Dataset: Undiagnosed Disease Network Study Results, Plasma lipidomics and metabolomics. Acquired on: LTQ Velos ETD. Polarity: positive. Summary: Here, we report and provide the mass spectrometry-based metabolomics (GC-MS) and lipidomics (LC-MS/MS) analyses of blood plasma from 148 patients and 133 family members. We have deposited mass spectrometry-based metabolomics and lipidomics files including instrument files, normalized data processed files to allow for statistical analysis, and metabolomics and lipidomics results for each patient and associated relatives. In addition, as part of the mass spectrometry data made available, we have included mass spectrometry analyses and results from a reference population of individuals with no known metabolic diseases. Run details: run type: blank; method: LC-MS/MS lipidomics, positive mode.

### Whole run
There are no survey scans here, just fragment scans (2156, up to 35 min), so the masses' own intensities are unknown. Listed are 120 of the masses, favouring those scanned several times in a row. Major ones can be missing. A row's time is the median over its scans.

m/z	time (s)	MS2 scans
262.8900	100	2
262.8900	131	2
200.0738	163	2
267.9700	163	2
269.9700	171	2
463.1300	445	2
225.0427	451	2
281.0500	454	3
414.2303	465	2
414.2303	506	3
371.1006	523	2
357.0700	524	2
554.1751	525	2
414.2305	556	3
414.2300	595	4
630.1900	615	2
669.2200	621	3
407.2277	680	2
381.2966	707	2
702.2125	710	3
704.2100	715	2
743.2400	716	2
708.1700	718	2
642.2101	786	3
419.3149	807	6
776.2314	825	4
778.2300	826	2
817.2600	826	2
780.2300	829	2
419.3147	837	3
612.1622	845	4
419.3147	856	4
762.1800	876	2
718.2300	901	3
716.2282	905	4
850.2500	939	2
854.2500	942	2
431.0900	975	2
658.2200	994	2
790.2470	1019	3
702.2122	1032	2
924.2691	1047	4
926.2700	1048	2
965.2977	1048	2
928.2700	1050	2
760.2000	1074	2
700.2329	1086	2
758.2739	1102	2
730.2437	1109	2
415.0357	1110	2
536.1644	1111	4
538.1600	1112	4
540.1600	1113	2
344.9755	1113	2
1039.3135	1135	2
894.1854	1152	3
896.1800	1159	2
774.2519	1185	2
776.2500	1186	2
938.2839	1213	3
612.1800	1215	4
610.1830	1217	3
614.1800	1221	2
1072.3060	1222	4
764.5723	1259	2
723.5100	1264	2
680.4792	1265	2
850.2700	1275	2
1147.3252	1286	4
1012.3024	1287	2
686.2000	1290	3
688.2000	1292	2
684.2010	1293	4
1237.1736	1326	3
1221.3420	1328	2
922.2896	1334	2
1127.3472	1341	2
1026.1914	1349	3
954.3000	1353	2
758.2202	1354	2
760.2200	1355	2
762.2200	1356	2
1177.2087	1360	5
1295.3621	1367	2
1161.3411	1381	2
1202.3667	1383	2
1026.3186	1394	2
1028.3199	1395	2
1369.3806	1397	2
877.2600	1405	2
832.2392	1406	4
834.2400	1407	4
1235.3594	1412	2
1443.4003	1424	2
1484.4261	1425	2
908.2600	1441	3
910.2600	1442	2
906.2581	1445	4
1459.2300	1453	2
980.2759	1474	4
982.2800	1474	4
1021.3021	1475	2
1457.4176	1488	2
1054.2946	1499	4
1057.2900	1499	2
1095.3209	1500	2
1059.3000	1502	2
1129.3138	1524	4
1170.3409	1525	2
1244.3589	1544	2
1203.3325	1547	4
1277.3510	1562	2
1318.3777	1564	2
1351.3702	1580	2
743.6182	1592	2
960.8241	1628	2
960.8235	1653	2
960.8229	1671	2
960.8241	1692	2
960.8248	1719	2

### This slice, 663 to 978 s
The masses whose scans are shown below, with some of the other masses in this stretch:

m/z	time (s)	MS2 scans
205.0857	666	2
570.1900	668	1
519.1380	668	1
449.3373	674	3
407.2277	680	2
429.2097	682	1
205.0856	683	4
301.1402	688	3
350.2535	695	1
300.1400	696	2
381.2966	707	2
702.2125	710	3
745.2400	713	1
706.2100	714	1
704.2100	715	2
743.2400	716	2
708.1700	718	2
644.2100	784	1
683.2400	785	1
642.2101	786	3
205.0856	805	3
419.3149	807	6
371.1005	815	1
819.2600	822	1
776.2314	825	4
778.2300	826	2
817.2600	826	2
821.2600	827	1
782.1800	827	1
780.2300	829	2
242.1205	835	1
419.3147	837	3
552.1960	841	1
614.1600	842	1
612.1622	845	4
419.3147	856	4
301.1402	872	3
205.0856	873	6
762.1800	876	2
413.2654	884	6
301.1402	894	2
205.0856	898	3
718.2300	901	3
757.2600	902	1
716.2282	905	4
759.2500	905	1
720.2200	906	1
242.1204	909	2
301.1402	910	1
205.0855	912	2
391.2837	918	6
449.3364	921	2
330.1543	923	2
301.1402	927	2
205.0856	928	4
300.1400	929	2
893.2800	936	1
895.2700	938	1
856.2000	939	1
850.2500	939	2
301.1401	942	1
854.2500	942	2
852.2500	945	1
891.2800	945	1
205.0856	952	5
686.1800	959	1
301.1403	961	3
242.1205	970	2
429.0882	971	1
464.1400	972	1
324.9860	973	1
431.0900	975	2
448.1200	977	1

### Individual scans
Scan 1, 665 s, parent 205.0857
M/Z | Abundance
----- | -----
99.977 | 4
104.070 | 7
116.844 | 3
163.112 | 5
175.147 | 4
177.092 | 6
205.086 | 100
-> Ion formula probably C12H13O3+. A better scan would help confirm this.

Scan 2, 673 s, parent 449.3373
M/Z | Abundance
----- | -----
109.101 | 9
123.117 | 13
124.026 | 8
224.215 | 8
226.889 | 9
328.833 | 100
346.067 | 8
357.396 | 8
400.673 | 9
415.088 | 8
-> Ion formula probably C26H45N2O4+. A better scan would help confirm this.

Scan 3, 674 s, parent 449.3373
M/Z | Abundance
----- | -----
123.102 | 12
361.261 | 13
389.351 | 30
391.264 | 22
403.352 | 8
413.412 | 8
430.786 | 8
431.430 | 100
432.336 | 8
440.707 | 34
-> Ion formula probably C26H45N2O4+. A better scan would help confirm this. Much of the strong signal is not assigned to this ion.

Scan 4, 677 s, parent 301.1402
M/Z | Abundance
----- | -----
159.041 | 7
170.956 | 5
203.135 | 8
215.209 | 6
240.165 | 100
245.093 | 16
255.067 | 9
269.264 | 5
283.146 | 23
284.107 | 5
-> Ion formula C16H22NaO4+; adduct and structure open. Another ion of the same compound would help confirm this.

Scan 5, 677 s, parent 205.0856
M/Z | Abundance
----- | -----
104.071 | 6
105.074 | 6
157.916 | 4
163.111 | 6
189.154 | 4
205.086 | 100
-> Ion formula probably C12H13O3+. A better scan would help confirm this.

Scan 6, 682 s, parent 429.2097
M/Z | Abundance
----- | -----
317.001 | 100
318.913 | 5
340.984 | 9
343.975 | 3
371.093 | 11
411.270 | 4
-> Ion formula C20H38NaO4S2+; adduct and structure open. Another ion of the same compound would help confirm this. Much of the strong signal is not assigned to this ion.

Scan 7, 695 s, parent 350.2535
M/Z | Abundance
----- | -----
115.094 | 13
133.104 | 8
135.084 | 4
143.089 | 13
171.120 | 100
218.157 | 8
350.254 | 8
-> Ranked ion formulas (unconfirmed): C18H40NOS2+, score 0.13.

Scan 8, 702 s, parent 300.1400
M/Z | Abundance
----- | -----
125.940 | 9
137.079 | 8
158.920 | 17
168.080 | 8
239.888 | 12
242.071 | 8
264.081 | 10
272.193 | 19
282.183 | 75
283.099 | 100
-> Ion formula probably C10H18N7O4+. A better scan would help confirm this. Much of the strong signal is not assigned to this ion.

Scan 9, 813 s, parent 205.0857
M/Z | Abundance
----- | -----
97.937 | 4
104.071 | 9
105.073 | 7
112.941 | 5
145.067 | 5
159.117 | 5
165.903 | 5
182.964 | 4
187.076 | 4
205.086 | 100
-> Ion formula probably C12H13O3+. A better scan would help confirm this.

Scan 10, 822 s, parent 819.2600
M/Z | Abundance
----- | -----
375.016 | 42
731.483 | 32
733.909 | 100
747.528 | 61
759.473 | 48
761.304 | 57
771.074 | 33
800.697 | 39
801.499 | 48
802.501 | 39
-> Ion formula probably C44H44NaO14+. Much of the strong signal is not assigned to this ion.

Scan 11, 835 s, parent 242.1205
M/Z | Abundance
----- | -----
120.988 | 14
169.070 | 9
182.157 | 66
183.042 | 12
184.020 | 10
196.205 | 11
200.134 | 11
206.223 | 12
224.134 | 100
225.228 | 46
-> Ion formula probably C12H20NO2S+. A better scan would help confirm this. Much of the strong signal is not assigned to this ion.

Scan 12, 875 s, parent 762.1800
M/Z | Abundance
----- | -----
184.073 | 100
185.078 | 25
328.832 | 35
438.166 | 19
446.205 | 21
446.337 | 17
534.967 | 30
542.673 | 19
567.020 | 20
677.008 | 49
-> Likely siloxane background ion. A better scan would help confirm this. Confidence 0.89.

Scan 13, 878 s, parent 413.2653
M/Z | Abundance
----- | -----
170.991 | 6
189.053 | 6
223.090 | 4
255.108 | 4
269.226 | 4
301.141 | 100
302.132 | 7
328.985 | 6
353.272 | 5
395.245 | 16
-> Ion formula probably C24H38NaO4+. Confidence 0.66.
Possible structures for C24H38O4 [M+Na]+ (probability): 0.06 Dioctyl Phthalate, CCCCCCCCOC(=O)c1ccccc1C(=O)OCCCCCCCC; 0.05 Diisooctyl phthalate, CC(C)CCCCCOC(=O)c1ccccc1C(=O)OCCCCCC(C)C; 0.89 none of these
Peak formulas, by exact mass: 301.141 = C16H22NaO4+

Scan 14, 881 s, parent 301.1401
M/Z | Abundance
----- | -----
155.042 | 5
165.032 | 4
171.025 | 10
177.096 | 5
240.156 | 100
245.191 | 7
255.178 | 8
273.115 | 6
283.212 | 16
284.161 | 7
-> Ion formula C16H22NaO4+; adduct and structure open. Another ion of the same compound would help confirm this.

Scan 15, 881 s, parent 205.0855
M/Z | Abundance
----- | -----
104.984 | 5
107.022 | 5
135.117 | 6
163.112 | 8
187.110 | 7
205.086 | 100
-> Ion formula probably C12H13O3+. A better scan would help confirm this.

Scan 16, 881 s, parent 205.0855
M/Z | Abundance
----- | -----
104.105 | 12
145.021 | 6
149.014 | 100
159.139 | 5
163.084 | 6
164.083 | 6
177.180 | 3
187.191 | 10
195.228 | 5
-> Ion formula probably C12H13O3+. A better scan would help confirm this. Much of the strong signal is not assigned to this ion.

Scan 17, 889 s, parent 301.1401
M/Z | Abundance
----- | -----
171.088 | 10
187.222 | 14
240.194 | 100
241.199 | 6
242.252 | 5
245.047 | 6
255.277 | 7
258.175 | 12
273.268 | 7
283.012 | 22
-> Ion formula C16H22NaO4+; adduct and structure open. Another ion of the same compound would help confirm this.

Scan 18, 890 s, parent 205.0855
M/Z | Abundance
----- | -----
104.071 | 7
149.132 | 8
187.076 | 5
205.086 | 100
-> Ion formula probably C12H13O3+.

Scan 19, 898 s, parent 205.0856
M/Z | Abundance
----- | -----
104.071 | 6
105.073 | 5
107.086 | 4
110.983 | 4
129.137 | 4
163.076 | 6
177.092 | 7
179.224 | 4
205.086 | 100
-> Ion formula probably C12H13O3+.

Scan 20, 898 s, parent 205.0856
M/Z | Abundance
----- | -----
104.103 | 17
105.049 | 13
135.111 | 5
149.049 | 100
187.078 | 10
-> Ion formula probably C12H13O3+. A better scan would help confirm this. Much of the strong signal is not assigned to this ion.

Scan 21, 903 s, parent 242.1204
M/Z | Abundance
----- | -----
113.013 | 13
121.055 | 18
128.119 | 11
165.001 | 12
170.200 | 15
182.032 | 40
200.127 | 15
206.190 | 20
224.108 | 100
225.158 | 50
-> Ion formula probably C12H20NO2S+. Much of the strong signal is not assigned to this ion.

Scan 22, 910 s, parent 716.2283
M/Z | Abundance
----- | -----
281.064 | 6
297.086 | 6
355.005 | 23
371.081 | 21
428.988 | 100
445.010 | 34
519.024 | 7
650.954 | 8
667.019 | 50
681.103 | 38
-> Likely siloxane background ion. A better scan would help confirm this. Confidence 0.93.

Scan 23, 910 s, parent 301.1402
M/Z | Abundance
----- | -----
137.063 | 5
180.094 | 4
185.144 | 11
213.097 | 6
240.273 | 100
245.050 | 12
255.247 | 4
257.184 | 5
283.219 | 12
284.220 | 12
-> Ion formula C16H22NaO4+; adduct and structure open. Another ion of the same compound would help confirm this.

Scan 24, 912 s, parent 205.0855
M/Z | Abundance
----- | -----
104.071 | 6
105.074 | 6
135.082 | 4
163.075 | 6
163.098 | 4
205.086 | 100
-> Likely formula C12H12O3 ([M+H]+, ion C12H13O3+).

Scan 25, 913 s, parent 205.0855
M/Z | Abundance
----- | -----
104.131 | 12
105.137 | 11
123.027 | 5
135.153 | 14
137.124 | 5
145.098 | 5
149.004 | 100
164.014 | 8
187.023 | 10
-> Ion formula probably C12H13O3+. A better scan would help confirm this. Much of the strong signal is not assigned to this ion.

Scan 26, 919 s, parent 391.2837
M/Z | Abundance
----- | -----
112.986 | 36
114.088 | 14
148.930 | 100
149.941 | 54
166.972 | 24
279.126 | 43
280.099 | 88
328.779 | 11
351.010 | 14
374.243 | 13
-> Ion formula probably C24H39O4+. A better scan would help confirm this. Much of the strong signal is not assigned to this ion.

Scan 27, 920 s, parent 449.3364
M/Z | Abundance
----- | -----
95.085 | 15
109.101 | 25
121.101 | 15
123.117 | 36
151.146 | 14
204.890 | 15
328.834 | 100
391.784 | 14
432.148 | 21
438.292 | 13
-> Ion formula probably C26H45N2O4+. A better scan would help confirm this.

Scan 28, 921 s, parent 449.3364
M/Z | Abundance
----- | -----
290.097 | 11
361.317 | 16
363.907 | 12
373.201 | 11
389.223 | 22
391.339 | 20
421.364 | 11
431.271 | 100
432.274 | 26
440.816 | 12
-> Ion formula probably C26H45N2O4+. A better scan would help confirm this. Much of the strong signal is not assigned to this ion.

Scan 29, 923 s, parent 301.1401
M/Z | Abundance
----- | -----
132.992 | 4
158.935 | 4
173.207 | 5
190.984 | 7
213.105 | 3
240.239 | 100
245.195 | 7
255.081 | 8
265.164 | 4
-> Ion formula C16H22NaO4+; adduct and structure open. Another ion of the same compound would help confirm this.

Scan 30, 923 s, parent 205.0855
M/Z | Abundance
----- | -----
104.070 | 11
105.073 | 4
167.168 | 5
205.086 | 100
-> Ion formula probably C12H13O3+. A better scan would help confirm this.

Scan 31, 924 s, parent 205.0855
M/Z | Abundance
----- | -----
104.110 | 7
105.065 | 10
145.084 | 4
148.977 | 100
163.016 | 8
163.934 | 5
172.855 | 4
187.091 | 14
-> Ion formula probably C12H13O3+. A better scan would help confirm this. Much of the strong signal is not assigned to this ion.

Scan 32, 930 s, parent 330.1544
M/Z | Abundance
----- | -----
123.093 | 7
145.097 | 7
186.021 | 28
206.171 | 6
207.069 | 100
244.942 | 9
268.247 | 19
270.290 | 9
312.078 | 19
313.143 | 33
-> Fragments with one fitting formula: 145.097 C6H13N2O2+, 123.093 C7H11N2+.

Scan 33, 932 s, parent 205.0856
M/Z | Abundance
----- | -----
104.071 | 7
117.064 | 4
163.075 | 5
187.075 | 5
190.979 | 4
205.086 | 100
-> Likely formula C12H12O3 ([M+H]+, ion C12H13O3+).

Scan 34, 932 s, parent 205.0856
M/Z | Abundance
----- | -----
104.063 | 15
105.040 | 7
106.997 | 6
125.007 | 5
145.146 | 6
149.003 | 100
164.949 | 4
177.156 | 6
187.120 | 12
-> Ion formula probably C12H13O3+. A better scan would help confirm this. Much of the strong signal is not assigned to this ion.

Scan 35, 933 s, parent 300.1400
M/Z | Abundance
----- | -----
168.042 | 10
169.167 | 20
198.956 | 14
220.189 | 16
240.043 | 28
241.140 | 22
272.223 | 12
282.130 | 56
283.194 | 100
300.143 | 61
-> Neutral losses: H2O to 282.130.

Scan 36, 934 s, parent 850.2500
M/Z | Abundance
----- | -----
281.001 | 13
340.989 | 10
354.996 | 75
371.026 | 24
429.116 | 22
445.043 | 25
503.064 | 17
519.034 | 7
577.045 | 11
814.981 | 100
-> Likely siloxane background ion. A better scan would help confirm this. Confidence 0.93.

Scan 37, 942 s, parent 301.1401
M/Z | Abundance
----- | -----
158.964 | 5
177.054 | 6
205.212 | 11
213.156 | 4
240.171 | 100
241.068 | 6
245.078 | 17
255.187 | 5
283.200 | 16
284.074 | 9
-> Ion formula probably C16H22NaO4+. A better scan would help confirm this.

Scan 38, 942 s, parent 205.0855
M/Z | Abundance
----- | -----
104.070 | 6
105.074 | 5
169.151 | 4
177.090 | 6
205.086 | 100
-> Ion formula probably C12H13O3+.

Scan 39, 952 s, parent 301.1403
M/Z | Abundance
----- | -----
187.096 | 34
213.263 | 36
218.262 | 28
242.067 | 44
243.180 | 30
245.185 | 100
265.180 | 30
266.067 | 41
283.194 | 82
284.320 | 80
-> Ion formula probably C16H22NaO4+. A better scan would help confirm this.

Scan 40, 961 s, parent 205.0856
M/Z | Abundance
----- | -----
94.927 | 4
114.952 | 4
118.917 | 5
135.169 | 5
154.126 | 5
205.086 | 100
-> Ion formula probably C12H13O3+. A better scan would help confirm this.

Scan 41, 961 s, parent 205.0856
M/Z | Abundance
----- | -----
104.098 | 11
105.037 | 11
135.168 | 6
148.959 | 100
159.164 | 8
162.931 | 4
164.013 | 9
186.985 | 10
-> Ion formula probably C12H13O3+. A better scan would help confirm this. Much of the strong signal is not assigned to this ion.

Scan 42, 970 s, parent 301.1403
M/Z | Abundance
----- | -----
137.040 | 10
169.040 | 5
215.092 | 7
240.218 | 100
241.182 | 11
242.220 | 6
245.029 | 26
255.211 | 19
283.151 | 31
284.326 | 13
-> Ion formula C16H22NaO4+; adduct and structure open. Another ion of the same compound would help confirm this. Much of the strong signal is not assigned to this ion.

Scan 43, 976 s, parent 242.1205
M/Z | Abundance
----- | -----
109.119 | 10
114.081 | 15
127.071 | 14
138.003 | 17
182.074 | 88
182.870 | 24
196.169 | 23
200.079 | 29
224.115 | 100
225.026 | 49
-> No confident match or formula.

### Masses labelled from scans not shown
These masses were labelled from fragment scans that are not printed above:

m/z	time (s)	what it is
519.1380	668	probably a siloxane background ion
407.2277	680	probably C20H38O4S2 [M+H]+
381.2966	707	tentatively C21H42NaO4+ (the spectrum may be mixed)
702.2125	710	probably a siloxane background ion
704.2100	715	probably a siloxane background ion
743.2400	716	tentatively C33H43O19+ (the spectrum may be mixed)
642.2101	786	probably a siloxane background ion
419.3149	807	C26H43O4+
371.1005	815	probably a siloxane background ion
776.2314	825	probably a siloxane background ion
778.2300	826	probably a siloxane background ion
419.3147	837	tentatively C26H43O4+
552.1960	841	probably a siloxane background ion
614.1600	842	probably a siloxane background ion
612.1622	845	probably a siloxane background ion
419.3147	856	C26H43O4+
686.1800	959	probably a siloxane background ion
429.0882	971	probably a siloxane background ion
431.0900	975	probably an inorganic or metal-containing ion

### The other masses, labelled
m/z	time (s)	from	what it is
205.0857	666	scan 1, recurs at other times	tentatively C12H13O3+ (perhaps background, or a peak's tail)
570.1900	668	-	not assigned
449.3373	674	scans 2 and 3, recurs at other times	tentatively C26H45N2O4+ (perhaps background, or a peak's tail)
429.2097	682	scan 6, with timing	probably [M+Na]+ of the molecule that gives 407.2277 (C20H38O4S2)
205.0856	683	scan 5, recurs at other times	tentatively C12H13O3+ (perhaps background, or a peak's tail)
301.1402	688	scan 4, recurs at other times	probably C16H22NaO4+ (perhaps background, or a peak's tail)
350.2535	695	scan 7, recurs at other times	not assigned (perhaps background, or a peak's tail)
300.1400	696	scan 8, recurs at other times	tentatively C10H18N7O4+ (the spectrum may be mixed) (perhaps background, or a peak's tail)
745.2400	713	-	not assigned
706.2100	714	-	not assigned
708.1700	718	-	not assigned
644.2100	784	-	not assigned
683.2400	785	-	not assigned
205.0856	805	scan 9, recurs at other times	tentatively C12H13O3+ (perhaps background, or a peak's tail)
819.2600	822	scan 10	tentatively C44H44NaO14+ (the spectrum may be mixed)
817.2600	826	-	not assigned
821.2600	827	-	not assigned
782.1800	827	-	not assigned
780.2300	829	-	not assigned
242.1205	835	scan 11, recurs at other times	tentatively C12H20NO2S+ (the spectrum may be mixed) (perhaps background, or a peak's tail)
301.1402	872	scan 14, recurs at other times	probably C16H22NaO4+ (perhaps background, or a peak's tail)
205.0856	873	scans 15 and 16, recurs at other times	tentatively C12H13O3+ (perhaps background, or a peak's tail)
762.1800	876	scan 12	probably a siloxane background ion
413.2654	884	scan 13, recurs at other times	tentatively C24H38NaO4+ (perhaps background, or a peak's tail)
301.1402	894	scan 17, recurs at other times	probably C16H22NaO4+ (perhaps background, or a peak's tail)
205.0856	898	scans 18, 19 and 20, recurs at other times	tentatively C12H13O3+ (perhaps background, or a peak's tail)
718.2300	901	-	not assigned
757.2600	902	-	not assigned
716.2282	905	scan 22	probably a siloxane background ion
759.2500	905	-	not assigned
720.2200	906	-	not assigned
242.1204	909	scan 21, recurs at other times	tentatively C12H20NO2S+ (the spectrum may be mixed) (perhaps background, or a peak's tail)
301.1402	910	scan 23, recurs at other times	probably C16H22NaO4+ (perhaps background, or a peak's tail)
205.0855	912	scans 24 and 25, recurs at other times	probably C12H12O3 [M+H]+ (perhaps background, or a peak's tail)
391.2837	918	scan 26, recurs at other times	tentatively C24H39O4+ (the spectrum may be mixed) (perhaps background, or a peak's tail)
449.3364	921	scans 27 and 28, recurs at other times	tentatively C26H45N2O4+ (perhaps background, or a peak's tail)
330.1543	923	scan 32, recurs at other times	not assigned (perhaps background, or a peak's tail)
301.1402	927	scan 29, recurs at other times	probably C16H22NaO4+ (perhaps background, or a peak's tail)
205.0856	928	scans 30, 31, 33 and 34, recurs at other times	probably C12H12O3 [M+H]+ (perhaps background, or a peak's tail)
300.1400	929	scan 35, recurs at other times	not assigned (perhaps background, or a peak's tail)
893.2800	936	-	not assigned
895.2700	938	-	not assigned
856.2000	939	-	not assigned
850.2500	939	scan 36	probably a siloxane background ion
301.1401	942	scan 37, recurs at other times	tentatively C16H22NaO4+ (perhaps background, or a peak's tail)
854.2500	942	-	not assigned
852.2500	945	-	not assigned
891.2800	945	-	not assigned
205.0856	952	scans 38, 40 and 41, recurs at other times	tentatively C12H13O3+ (perhaps background, or a peak's tail)
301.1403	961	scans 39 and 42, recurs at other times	tentatively C16H22NaO4+ (perhaps background, or a peak's tail)
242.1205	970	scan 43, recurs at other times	not assigned (perhaps background, or a peak's tail)
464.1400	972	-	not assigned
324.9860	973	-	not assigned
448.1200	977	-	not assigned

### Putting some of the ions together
- At 680 s, 2 masses probably come from one molecule, C20H38O4S2: 407.2277 [M+H]+ and 429.2097 [M+Na]+.